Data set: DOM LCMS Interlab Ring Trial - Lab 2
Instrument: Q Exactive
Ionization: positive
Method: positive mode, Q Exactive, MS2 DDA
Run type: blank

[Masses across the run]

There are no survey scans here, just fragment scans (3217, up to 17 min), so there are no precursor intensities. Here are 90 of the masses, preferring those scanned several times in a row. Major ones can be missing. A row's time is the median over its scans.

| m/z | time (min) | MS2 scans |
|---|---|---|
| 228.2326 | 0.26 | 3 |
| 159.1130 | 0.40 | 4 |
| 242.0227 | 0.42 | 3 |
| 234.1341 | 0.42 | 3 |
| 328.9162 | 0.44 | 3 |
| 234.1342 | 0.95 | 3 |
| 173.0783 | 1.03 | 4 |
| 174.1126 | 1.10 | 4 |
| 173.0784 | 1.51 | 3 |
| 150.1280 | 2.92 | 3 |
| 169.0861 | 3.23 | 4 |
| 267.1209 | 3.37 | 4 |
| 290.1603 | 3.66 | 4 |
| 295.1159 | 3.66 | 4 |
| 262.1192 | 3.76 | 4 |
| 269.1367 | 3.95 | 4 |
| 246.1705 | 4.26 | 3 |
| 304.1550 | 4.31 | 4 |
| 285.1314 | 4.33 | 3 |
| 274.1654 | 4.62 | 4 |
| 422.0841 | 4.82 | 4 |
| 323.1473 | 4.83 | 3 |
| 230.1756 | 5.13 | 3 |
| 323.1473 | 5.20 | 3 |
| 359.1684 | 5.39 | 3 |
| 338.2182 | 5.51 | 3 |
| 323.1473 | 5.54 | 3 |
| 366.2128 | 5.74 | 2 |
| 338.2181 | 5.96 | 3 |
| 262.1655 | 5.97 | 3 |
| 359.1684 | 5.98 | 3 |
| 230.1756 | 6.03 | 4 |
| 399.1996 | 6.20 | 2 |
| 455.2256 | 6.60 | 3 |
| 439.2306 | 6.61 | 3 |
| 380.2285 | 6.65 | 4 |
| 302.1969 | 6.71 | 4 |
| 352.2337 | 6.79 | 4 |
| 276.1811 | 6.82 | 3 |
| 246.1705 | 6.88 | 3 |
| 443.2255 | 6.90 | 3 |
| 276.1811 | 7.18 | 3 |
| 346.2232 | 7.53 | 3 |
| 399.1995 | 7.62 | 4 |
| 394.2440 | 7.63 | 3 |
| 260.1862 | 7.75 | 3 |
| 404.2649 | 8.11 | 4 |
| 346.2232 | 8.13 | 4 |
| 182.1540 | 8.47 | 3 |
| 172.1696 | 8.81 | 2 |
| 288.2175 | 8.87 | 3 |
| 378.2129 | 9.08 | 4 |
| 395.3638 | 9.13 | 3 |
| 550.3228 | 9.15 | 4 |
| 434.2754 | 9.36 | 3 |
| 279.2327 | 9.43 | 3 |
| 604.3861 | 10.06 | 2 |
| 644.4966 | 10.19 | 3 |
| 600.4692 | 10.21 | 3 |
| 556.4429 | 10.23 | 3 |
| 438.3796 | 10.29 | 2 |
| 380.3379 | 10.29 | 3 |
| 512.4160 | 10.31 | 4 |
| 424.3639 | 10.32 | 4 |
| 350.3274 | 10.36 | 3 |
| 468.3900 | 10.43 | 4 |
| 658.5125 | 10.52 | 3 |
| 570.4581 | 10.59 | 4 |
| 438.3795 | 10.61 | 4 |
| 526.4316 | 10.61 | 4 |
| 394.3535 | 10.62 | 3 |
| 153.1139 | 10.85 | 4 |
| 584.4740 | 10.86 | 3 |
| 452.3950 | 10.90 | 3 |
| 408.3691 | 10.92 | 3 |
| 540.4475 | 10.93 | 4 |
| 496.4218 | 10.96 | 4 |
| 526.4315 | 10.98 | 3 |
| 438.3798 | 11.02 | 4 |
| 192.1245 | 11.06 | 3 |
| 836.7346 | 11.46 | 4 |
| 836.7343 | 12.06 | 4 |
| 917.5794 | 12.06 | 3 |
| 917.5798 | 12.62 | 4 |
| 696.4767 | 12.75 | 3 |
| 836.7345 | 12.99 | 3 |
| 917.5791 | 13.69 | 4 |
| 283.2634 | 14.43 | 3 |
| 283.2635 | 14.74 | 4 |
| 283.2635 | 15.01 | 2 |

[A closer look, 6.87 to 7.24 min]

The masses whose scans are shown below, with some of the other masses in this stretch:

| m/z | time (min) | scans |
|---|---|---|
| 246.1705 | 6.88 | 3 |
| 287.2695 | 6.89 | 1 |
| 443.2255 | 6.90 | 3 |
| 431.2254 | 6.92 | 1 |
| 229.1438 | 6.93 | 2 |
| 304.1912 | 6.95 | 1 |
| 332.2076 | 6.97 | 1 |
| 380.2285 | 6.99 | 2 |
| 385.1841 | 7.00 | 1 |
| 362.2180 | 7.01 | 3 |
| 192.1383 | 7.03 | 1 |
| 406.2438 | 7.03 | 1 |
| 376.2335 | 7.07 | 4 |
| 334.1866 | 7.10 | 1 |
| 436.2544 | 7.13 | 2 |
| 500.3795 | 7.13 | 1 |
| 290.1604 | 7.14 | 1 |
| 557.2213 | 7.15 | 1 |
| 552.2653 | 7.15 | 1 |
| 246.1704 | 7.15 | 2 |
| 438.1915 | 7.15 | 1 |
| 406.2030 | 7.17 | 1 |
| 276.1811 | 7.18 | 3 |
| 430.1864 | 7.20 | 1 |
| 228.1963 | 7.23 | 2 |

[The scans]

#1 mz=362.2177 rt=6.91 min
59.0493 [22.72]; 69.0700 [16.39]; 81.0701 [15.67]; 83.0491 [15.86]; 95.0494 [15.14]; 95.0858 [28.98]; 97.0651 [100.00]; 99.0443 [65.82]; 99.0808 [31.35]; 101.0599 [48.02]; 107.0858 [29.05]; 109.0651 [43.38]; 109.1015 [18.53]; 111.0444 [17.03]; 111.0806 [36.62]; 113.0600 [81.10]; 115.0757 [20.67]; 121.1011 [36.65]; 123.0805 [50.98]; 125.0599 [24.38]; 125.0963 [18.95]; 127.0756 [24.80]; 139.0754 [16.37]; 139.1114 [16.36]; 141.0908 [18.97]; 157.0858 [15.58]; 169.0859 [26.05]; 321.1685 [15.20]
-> C17H32NO7+; most likely C17H28O7 as [M+NH4]+. No structure assigned. Estimated probability 0.86.
Peak formulas, by exact mass: m/z 59.0493 C3H7O+; m/z 69.0700 C5H9+; m/z 81.0701 C6H9+; m/z 83.0491 C5H7O+; m/z 95.0494 C6H7O+; m/z 95.0858 C7H11+; m/z 97.0651 C6H9O+; m/z 99.0443 C5H7O2+; m/z 99.0808 C6H11O+; m/z 101.0599 C5H9O2+; m/z 107.0858 C8H11+; m/z 109.0651 C7H9O+; m/z 109.1015 C8H13+; m/z 111.0444 C6H7O2+; m/z 111.0806 C7H11O+; m/z 113.0600 C6H9O2+; m/z 115.0757 C6H11O2+; m/z 125.0599 C7H9O2+; m/z 125.0963 C8H13O+; m/z 127.0756 C7H11O2+; m/z 139.0754 C8H11O2+; m/z 139.1114 C9H15O+; m/z 141.0908 C8H13O2+; m/z 157.0858 C8H13O3+; m/z 169.0859 C9H13O3+

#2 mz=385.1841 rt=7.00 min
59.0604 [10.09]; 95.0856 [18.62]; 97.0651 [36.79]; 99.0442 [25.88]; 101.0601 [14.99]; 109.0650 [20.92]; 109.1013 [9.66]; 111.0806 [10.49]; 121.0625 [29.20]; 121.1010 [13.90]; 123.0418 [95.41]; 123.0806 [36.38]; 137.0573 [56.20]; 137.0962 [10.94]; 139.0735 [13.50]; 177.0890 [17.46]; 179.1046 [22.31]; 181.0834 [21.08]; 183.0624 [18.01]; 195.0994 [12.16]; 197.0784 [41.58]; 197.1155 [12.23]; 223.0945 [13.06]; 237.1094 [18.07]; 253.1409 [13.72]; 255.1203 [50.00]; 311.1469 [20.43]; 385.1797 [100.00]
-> Losses from the precursor: C5H8O4 to 253.1409. Fragments with one fitting formula: 111.0806 C7H11O+, 109.1013 C8H13+, 109.0650 C7H9O+, 101.0601 C5H9O2+, 99.0442 C5H7O2+, 97.0651 C6H9O+, 95.0856 C7H11+, 59.0604 C2H7N2+. Ranked ion formulas (unconfirmed): C17H30NaO8+, score 0.28.

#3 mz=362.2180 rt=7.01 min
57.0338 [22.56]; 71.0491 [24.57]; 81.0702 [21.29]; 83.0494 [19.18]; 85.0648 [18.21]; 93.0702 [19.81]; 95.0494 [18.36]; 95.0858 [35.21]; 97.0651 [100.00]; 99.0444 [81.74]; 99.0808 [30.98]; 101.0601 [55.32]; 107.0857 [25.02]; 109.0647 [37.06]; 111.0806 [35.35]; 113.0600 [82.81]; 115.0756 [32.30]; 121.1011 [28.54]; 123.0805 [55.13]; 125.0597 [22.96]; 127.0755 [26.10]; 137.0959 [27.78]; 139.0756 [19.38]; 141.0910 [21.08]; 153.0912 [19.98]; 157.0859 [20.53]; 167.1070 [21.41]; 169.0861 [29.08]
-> C17H32NO7+; most likely C17H28O7 as [M+NH4]+. No structure assigned. Estimated probability 0.86.
Peak formulas, by exact mass: m/z 57.0338 C3H5O+; m/z 71.0491 C4H7O+; m/z 81.0702 C6H9+; m/z 83.0494 C5H7O+; m/z 85.0648 C5H9O+; m/z 93.0702 C7H9+; m/z 95.0494 C6H7O+; m/z 95.0858 C7H11+; m/z 97.0651 C6H9O+; m/z 99.0444 C5H7O2+; m/z 99.0808 C6H11O+; m/z 101.0601 C5H9O2+; m/z 107.0857 C8H11+; m/z 109.0647 C7H9O+; m/z 111.0806 C7H11O+; m/z 113.0600 C6H9O2+; m/z 115.0756 C6H11O2+; m/z 125.0597 C7H9O2+; m/z 127.0755 C7H11O2+; m/z 139.0756 C8H11O2+; m/z 141.0910 C8H13O2+; m/z 153.0912 C9H13O2+; m/z 157.0859 C8H13O3+; m/z 167.1070 C10H15O2+; m/z 169.0861 C9H13O3+

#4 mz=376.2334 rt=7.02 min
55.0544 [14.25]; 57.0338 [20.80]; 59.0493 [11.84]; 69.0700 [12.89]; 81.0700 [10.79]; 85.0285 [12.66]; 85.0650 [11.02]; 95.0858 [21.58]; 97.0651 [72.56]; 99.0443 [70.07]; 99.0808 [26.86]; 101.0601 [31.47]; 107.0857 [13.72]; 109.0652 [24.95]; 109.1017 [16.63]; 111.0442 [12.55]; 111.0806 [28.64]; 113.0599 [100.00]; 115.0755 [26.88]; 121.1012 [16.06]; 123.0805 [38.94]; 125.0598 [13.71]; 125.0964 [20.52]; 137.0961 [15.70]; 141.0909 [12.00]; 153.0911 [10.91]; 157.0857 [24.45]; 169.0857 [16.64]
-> Ion formula probably C18H34NO7+. Estimated probability 0.65.
Peak formulas, by exact mass: m/z 55.0544 C4H7+; m/z 57.0338 C3H5O+; m/z 59.0493 C3H7O+; m/z 69.0700 C5H9+; m/z 81.0700 C6H9+; m/z 85.0285 C4H5O2+; m/z 85.0650 C5H9O+; m/z 95.0858 C7H11+; m/z 97.0651 C6H9O+; m/z 99.0443 C5H7O2+; m/z 99.0808 C6H11O+; m/z 101.0601 C5H9O2+; m/z 107.0857 C8H11+; m/z 109.0652 C7H9O+; m/z 109.1017 C8H13+; m/z 111.0442 C6H7O2+; m/z 111.0806 C7H11O+; m/z 113.0599 C6H9O2+; m/z 115.0755 C6H11O2+; m/z 125.0598 C7H9O2+; m/z 125.0964 C8H13O+; m/z 141.0909 C8H13O2+; m/z 153.0911 C9H13O2+; m/z 157.0857 C8H13O3+; m/z 169.0857 C9H13O3+

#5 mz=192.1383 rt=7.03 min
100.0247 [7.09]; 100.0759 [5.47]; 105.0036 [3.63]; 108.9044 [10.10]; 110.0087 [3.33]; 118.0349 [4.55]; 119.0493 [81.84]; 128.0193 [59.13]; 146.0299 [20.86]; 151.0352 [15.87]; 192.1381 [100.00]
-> Composition C12H18NO+; not identified further.

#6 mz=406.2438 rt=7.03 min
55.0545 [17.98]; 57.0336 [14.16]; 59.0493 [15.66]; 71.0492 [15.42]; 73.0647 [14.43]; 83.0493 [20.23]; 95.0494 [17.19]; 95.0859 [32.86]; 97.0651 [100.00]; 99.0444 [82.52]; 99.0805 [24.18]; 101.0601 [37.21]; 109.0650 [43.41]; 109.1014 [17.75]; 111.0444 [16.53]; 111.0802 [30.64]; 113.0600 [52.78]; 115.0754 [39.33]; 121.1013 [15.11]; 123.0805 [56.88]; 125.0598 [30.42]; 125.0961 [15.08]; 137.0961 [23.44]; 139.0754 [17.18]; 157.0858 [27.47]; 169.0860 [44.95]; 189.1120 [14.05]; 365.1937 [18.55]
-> C19H36NO8+; most likely C19H32O8 as [M+NH4]+. No structure assigned. Estimated probability 0.89.
Peak formulas, by exact mass: m/z 55.0545 C4H7+; m/z 57.0336 C3H5O+; m/z 59.0493 C3H7O+; m/z 71.0492 C4H7O+; m/z 73.0647 C4H9O+; m/z 83.0493 C5H7O+; m/z 95.0494 C6H7O+; m/z 95.0859 C7H11+; m/z 97.0651 C6H9O+; m/z 99.0444 C5H7O2+; m/z 99.0805 C6H11O+; m/z 101.0601 C5H9O2+; m/z 109.0650 C7H9O+; m/z 109.1014 C8H13+; m/z 111.0444 C6H7O2+; m/z 111.0802 C7H11O+; m/z 113.0600 C6H9O2+; m/z 115.0754 C6H11O2+; m/z 125.0598 C7H9O2+; m/z 125.0961 C8H13O+; m/z 139.0754 C8H11O2+; m/z 157.0858 C8H13O3+; m/z 169.0860 C9H13O3+; m/z 189.1120 C9H17O4+

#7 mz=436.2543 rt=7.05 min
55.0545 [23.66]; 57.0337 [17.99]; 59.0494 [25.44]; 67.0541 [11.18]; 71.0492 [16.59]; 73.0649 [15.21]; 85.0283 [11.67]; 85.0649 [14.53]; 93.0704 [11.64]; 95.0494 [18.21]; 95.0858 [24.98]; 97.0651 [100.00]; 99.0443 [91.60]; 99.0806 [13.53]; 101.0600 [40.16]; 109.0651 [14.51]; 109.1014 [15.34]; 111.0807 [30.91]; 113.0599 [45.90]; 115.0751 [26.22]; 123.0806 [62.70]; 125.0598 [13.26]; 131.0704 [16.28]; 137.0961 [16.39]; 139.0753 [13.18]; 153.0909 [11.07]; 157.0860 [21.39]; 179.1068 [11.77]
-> C20H38NO9+; most likely C20H34O9 as [M+NH4]+. No structure assigned. Estimated probability 0.85.
Peak formulas, by exact mass: m/z 55.0545 C4H7+; m/z 57.0337 C3H5O+; m/z 59.0494 C3H7O+; m/z 67.0541 C5H7+; m/z 71.0492 C4H7O+; m/z 73.0649 C4H9O+; m/z 85.0283 C4H5O2+; m/z 85.0649 C5H9O+; m/z 93.0704 C7H9+; m/z 95.0494 C6H7O+; m/z 95.0858 C7H11+; m/z 97.0651 C6H9O+; m/z 99.0443 C5H7O2+; m/z 99.0806 C6H11O+; m/z 101.0600 C5H9O2+; m/z 109.0651 C7H9O+; m/z 109.1014 C8H13+; m/z 111.0807 C7H11O+; m/z 113.0599 C6H9O2+; m/z 115.0751 C6H11O2+; m/z 125.0598 C7H9O2+; m/z 131.0704 C6H11O3+; m/z 139.0753 C8H11O2+; m/z 153.0909 C9H13O2+; m/z 157.0860 C8H13O3+; m/z 179.1068 C11H15O2+

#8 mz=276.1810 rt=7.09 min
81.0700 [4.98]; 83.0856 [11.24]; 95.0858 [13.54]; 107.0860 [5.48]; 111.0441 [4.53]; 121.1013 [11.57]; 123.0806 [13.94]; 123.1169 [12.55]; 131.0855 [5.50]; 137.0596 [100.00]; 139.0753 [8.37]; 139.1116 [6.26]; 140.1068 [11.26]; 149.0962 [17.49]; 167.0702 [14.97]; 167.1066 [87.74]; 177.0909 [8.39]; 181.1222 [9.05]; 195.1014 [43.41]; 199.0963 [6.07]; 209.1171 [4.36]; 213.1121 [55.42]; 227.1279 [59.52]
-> Composition C13H26NO5+; not identified further. Estimated probability 1.00.
Peak formulas, by exact mass: m/z 81.0700 C6H9+; m/z 83.0856 C6H11+; m/z 95.0858 C7H11+; m/z 107.0860 C8H11+; m/z 111.0441 C6H7O2+; m/z 123.1169 C9H15+; m/z 131.0855 C10H11+; m/z 137.0596 C8H9O2+; m/z 139.0753 C8H11O2+; m/z 139.1116 C9H15O+; m/z 149.0962 C10H13O+; m/z 167.1066 C10H15O2+; m/z 177.0909 C11H13O2+; m/z 181.1222 C11H17O2+; m/z 195.1014 C11H15O3+; m/z 199.0963 C10H15O4+; m/z 209.1171 C12H17O3+; m/z 213.1121 C11H17O4+; m/z 227.1279 C12H19O4+

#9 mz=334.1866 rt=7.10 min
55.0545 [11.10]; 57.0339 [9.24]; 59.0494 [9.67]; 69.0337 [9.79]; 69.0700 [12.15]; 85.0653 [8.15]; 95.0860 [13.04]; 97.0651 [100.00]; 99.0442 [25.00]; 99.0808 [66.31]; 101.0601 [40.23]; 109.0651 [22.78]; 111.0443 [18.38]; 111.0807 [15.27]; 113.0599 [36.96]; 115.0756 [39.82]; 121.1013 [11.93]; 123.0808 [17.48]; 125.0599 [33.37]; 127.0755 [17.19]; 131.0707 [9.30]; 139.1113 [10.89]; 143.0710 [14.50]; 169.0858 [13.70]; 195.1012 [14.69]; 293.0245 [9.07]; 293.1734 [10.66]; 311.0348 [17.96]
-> C15H28NO7+; most likely C15H24O7 as [M+NH4]+. No structure assigned. Estimated probability 0.88.
Peak formulas, by exact mass: m/z 55.0545 C4H7+; m/z 57.0339 C3H5O+; m/z 59.0494 C3H7O+; m/z 69.0337 C4H5O+; m/z 69.0700 C5H9+; m/z 85.0653 C5H9O+; m/z 95.0860 C7H11+; m/z 97.0651 C6H9O+; m/z 99.0442 C5H7O2+; m/z 99.0808 C6H11O+; m/z 101.0601 C5H9O2+; m/z 109.0651 C7H9O+; m/z 111.0443 C6H7O2+; m/z 111.0807 C7H11O+; m/z 113.0599 C6H9O2+; m/z 115.0756 C6H11O2+; m/z 125.0599 C7H9O2+; m/z 127.0755 C7H11O2+; m/z 131.0707 C6H11O3+; m/z 139.1113 C9H15O+; m/z 143.0710 C7H11O3+; m/z 169.0858 C9H13O3+

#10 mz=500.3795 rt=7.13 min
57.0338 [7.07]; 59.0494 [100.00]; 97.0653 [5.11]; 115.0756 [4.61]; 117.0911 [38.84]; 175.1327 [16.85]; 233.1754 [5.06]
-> Likely PPG (8), CC(O)COC(C)COC(C)COC(C)COC(C)COC(C)COC(C)COC(C)CO (C24H50O9, [M+NH4]+). Estimated probability 0.71.
Ranked candidates for C24H50O9 [M+NH4]+: PPG (8), CC(O)COC(C)COC(C)COC(C)COC(C)COC(C)COC(C)COC(C)CO (0.71); CC(O)COC(C)COC(C)COC(C)COCC(C)OCC(C)OCC(C)OCC(C)O (0.06); not listed (0.23)
Peak formulas, by exact mass: m/z 57.0338 C3H5O+; m/z 59.0494 C3H7O+; m/z 97.0653 C6H9O+; m/z 115.0756 C6H11O2+; m/z 117.0911 C6H13O2+; m/z 175.1327 C9H19O3+; m/z 233.1754 C12H25O4+

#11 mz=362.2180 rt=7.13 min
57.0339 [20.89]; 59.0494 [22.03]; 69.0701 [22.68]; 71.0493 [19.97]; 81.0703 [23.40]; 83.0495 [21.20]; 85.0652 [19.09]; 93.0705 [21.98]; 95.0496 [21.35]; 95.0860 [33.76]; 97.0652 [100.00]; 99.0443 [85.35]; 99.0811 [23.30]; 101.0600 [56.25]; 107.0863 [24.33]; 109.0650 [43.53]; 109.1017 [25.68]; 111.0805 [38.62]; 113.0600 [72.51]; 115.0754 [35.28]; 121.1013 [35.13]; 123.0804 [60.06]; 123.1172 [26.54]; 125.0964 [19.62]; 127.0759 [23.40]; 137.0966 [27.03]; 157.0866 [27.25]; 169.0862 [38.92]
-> C17H32NO7+; most likely C17H28O7 as [M+NH4]+. No structure assigned. Estimated probability 0.86.
Peak formulas, by exact mass: m/z 57.0339 C3H5O+; m/z 59.0494 C3H7O+; m/z 69.0701 C5H9+; m/z 71.0493 C4H7O+; m/z 81.0703 C6H9+; m/z 83.0495 C5H7O+; m/z 85.0652 C5H9O+; m/z 93.0705 C7H9+; m/z 95.0496 C6H7O+; m/z 95.0860 C7H11+; m/z 97.0652 C6H9O+; m/z 99.0443 C5H7O2+; m/z 99.0811 C6H11O+; m/z 101.0600 C5H9O2+; m/z 107.0863 C8H11+; m/z 109.0650 C7H9O+; m/z 109.1017 C8H13+; m/z 111.0805 C7H11O+; m/z 113.0600 C6H9O2+; m/z 115.0754 C6H11O2+; m/z 123.1172 C9H15+; m/z 125.0964 C8H13O+; m/z 127.0759 C7H11O2+; m/z 157.0866 C8H13O3+; m/z 169.0862 C9H13O3+

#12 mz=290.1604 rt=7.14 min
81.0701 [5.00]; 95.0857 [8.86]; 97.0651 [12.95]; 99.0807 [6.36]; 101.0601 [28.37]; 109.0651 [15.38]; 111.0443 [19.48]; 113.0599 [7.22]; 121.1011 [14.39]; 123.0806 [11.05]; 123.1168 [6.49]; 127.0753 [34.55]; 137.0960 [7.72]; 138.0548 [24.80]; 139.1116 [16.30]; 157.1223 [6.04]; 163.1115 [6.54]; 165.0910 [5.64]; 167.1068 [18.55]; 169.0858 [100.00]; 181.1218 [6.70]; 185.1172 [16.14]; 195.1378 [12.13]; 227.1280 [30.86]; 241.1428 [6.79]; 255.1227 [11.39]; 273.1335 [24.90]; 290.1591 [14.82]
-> Composition C13H24NO6+; not identified further. Estimated probability 0.99.
Peak formulas, by exact mass: m/z 81.0701 C6H9+; m/z 95.0857 C7H11+; m/z 97.0651 C6H9O+; m/z 99.0807 C6H11O+; m/z 101.0601 C5H9O2+; m/z 109.0651 C7H9O+; m/z 111.0443 C6H7O2+; m/z 113.0599 C6H9O2+; m/z 123.1168 C9H15+; m/z 127.0753 C7H11O2+; m/z 139.1116 C9H15O+; m/z 157.1223 C9H17O2+; m/z 163.1115 C11H15O+; m/z 165.0910 C10H13O2+; m/z 167.1068 C10H15O2+; m/z 169.0858 C9H13O3+; m/z 181.1218 C11H17O2+; m/z 185.1172 C10H17O3+; m/z 195.1378 C12H19O2+ (CH5NO4 lost); m/z 227.1280 C12H19O4+ (CH5NO2 lost); m/z 255.1227 C13H19O5+ (H2O + NH3 lost); m/z 273.1335 C13H21O6+ (NH3 lost); m/z 290.1591 precursor

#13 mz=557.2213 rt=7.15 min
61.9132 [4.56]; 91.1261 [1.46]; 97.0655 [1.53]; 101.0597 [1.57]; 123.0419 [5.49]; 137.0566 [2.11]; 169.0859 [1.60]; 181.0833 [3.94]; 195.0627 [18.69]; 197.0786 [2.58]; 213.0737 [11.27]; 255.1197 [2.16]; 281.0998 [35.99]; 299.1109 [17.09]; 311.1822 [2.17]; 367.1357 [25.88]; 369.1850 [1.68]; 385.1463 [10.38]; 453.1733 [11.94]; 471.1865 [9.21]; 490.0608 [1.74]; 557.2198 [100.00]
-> Likely CC(O)CC(=O)OC(C)CC(=O)OC(C)CC(=O)OC(C)CC(=O)OC(C)CC(=O)OC(C)CC(=O)O (C24H38O13, [M+Na]+). Estimated probability 0.78.
Ranked candidates for C24H38O13 [M+Na]+: CC(O)CC(=O)OC(C)CC(=O)OC(C)CC(=O)OC(C)CC(=O)OC(C)CC(=O)OC(C)CC(=O)O (0.78); not listed (0.22)
Peak formulas, by exact mass: m/z 97.0655 C6H9O+; m/z 101.0597 C5H9O2+; m/z 123.0419 C5H8NaO2+; m/z 137.0566 C6H10NaO2+; m/z 169.0859 C9H13O3+; m/z 181.0833 C8H14NaO3+; m/z 195.0627 C8H12NaO4+; m/z 197.0786 C8H14NaO4+; m/z 213.0737 C8H14NaO5+; m/z 255.1197 C11H20NaO5+; m/z 281.0998 C12H18NaO6+; m/z 299.1109 C12H20NaO7+; m/z 311.1822 C15H28NaO5+; m/z 367.1357 C16H24NaO8+; m/z 385.1463 C16H26NaO9+; m/z 453.1733 C20H30NaO10+; m/z 471.1865 C22H31O11+; m/z 557.2198 precursor

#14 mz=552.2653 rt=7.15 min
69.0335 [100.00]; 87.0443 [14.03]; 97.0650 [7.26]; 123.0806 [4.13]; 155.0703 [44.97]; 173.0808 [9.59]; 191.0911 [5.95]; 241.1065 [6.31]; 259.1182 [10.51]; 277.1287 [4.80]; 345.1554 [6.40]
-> Elutes with scan 13, and together they fit one molecule, C24H38O13, as [M+Na]+ there and [M+NH4]+ here. Likely CC(O)CC(=O)OC(C)CC(=O)OC(C)CC(=O)OC(C)CC(=O)OC(C)CC(=O)OC(C)CC(=O)O (C24H38O13, [M+NH4]+). Estimated probability 0.78.
Ranked candidates for C24H38O13 [M+NH4]+: CC(O)CC(=O)OC(C)CC(=O)OC(C)CC(=O)OC(C)CC(=O)OC(C)CC(=O)OC(C)CC(=O)O (0.78); not listed (0.22)
Peak formulas, by exact mass: m/z 69.0335 C4H5O+; m/z 87.0443 C4H7O2+; m/z 97.0650 C6H9O+; m/z 155.0703 C8H11O3+; m/z 173.0808 C8H13O4+; m/z 191.0911 C8H15O5+; m/z 241.1065 C12H17O5+; m/z 259.1182 C12H19O6+; m/z 277.1287 C12H21O7+; m/z 345.1554 C16H25O8+

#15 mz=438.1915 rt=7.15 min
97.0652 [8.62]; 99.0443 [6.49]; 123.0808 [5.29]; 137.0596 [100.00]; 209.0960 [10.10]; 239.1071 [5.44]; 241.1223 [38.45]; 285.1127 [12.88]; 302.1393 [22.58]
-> Ion formula probably C25H28NO6+. Estimated probability 0.88.
Peak formulas, by exact mass: m/z 97.0652 C6H9O+; m/z 99.0443 C5H7O2+; m/z 137.0596 C8H9O2+; m/z 209.0960 C15H13O+; m/z 239.1071 C16H15O2+; m/z 241.1223 C16H17O2+; m/z 285.1127 C17H17O4+; m/z 302.1393 C17H20NO4+

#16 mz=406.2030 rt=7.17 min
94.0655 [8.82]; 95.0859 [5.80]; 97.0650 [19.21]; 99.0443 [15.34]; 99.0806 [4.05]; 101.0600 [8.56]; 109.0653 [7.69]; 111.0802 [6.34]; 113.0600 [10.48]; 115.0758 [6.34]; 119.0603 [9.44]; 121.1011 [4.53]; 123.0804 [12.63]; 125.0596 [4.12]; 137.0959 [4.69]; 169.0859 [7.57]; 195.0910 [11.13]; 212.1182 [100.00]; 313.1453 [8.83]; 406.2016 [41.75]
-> Fragments with one fitting formula: 119.0603 C7H7N2+, 115.0758 C6H11O2+, 113.0600 C6H9O2+, 109.0653 C7H9O+, 101.0600 C5H9O2+, 99.0443 C5H7O2+, 97.0650 C6H9O+, 95.0859 C7H11+, 94.0655 C6H8N+.

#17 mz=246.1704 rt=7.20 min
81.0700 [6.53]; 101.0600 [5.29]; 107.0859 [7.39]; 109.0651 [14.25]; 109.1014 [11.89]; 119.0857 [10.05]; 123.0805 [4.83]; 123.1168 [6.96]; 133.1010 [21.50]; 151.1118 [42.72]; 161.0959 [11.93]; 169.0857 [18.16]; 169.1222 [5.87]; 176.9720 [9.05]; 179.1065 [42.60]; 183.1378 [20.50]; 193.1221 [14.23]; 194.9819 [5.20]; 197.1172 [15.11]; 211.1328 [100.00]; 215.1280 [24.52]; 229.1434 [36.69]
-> Composition C12H24NO4+; not identified further. Estimated probability 1.00.
Peak formulas, by exact mass: m/z 81.0700 C6H9+; m/z 101.0600 C5H9O2+; m/z 107.0859 C8H11+; m/z 109.0651 C7H9O+; m/z 109.1014 C8H13+; m/z 119.0857 C9H11+; m/z 123.1168 C9H15+; m/z 133.1010 C10H13+; m/z 151.1118 C10H15O+; m/z 161.0959 C11H13O+; m/z 169.0857 C9H13O3+; m/z 169.1222 C10H17O2+ (C2H7NO2 lost); m/z 179.1065 C11H15O2+; m/z 183.1378 C11H19O2+ (CH5NO2 lost); m/z 193.1221 C12H17O2+ (2 H2O + NH3 lost); m/z 197.1172 C11H17O3+; m/z 211.1328 C12H19O3+ (H2O + NH3 lost); m/z 215.1280 C11H19O4+ (CH5N lost); m/z 229.1434 C12H21O4+ (NH3 lost)

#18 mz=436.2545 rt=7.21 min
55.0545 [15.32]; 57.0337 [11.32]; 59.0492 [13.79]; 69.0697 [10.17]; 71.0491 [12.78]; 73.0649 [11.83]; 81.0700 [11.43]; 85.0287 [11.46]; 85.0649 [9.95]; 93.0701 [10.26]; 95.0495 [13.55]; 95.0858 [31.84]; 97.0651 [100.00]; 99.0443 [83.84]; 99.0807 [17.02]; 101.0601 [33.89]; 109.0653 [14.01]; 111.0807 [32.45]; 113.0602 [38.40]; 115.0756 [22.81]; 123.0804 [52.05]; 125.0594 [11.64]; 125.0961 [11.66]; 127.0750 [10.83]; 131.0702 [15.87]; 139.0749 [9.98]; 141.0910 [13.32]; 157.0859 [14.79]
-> C20H38NO9+; most likely C20H34O9 as [M+NH4]+. No structure assigned. Estimated probability 0.85.
Peak formulas, by exact mass: m/z 55.0545 C4H7+; m/z 57.0337 C3H5O+; m/z 59.0492 C3H7O+; m/z 69.0697 C5H9+; m/z 71.0491 C4H7O+; m/z 73.0649 C4H9O+; m/z 81.0700 C6H9+; m/z 85.0287 C4H5O2+; m/z 85.0649 C5H9O+; m/z 93.0701 C7H9+; m/z 95.0495 C6H7O+; m/z 95.0858 C7H11+; m/z 97.0651 C6H9O+; m/z 99.0443 C5H7O2+; m/z 99.0807 C6H11O+; m/z 101.0601 C5H9O2+; m/z 109.0653 C7H9O+; m/z 111.0807 C7H11O+; m/z 113.0602 C6H9O2+; m/z 115.0756 C6H11O2+; m/z 125.0594 C7H9O2+; m/z 125.0961 C8H13O+; m/z 127.0750 C7H11O2+; m/z 131.0702 C6H11O3+; m/z 139.0749 C8H11O2+; m/z 141.0910 C8H13O2+; m/z 157.0859 C8H13O3+

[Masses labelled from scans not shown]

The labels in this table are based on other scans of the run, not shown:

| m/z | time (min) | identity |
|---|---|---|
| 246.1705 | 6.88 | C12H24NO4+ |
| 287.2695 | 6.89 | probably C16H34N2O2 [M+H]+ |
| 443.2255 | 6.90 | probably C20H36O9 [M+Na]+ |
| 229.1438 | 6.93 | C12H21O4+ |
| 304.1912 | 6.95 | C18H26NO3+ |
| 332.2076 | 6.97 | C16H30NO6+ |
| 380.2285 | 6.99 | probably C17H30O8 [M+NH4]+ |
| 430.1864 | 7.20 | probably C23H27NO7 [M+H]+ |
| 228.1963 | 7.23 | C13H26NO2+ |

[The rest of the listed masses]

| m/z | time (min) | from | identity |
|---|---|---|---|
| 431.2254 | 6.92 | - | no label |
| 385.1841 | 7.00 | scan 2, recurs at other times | no label (perhaps background, or a peak's tail) |
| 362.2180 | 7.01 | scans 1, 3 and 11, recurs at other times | probably C17H28O7 [M+NH4]+ (perhaps background, or a peak's tail) |
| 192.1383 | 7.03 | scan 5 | probably C12H18NO+ |
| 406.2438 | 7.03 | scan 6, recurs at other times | probably C19H32O8 [M+NH4]+ (perhaps background, or a peak's tail) |
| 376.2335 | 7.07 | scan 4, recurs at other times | tentatively C18H34NO7+ (perhaps background, or a peak's tail) |
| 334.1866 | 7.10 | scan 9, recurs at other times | probably C15H24O7 [M+NH4]+ (perhaps background, or a peak's tail) |
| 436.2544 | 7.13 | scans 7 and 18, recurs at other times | probably C20H34O9 [M+NH4]+ (perhaps background, or a peak's tail) |
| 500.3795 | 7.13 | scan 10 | likely PPG (8), C24H50O9 [M+NH4]+, usually a lab contaminant |
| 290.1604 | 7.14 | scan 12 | C13H24NO6+ |
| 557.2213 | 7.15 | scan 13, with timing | probably [M+Na]+ of the molecule that gives 552.2653 (C24H38O13), usually a lab contaminant |
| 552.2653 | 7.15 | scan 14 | likely CC(O)CC(=O)OC(C)CC(=O)OC(C)CC(=O)OC(C)CC(=O)OC(C)CC(=O)OC(C)CC(=O)O, C24H38O13 [M+NH4]+, usually a lab contaminant |
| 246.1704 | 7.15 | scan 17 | C12H24NO4+ |
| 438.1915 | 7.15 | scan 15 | tentatively C25H28NO6+ |
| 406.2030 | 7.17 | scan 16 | no label |
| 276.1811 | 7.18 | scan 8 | C13H26NO5+ |

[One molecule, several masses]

- At 7.15 min, 2 masses probably come from one molecule, likely CC(O)CC(=O)OC(C)CC(=O)OC(C)CC(=O)OC(C)CC(=O)OC(C)CC(=O)OC(C)CC(=O)O (C24H38O13), usually a lab contaminant: 552.2653 [M+NH4]+ and 557.2213 [M+Na]+.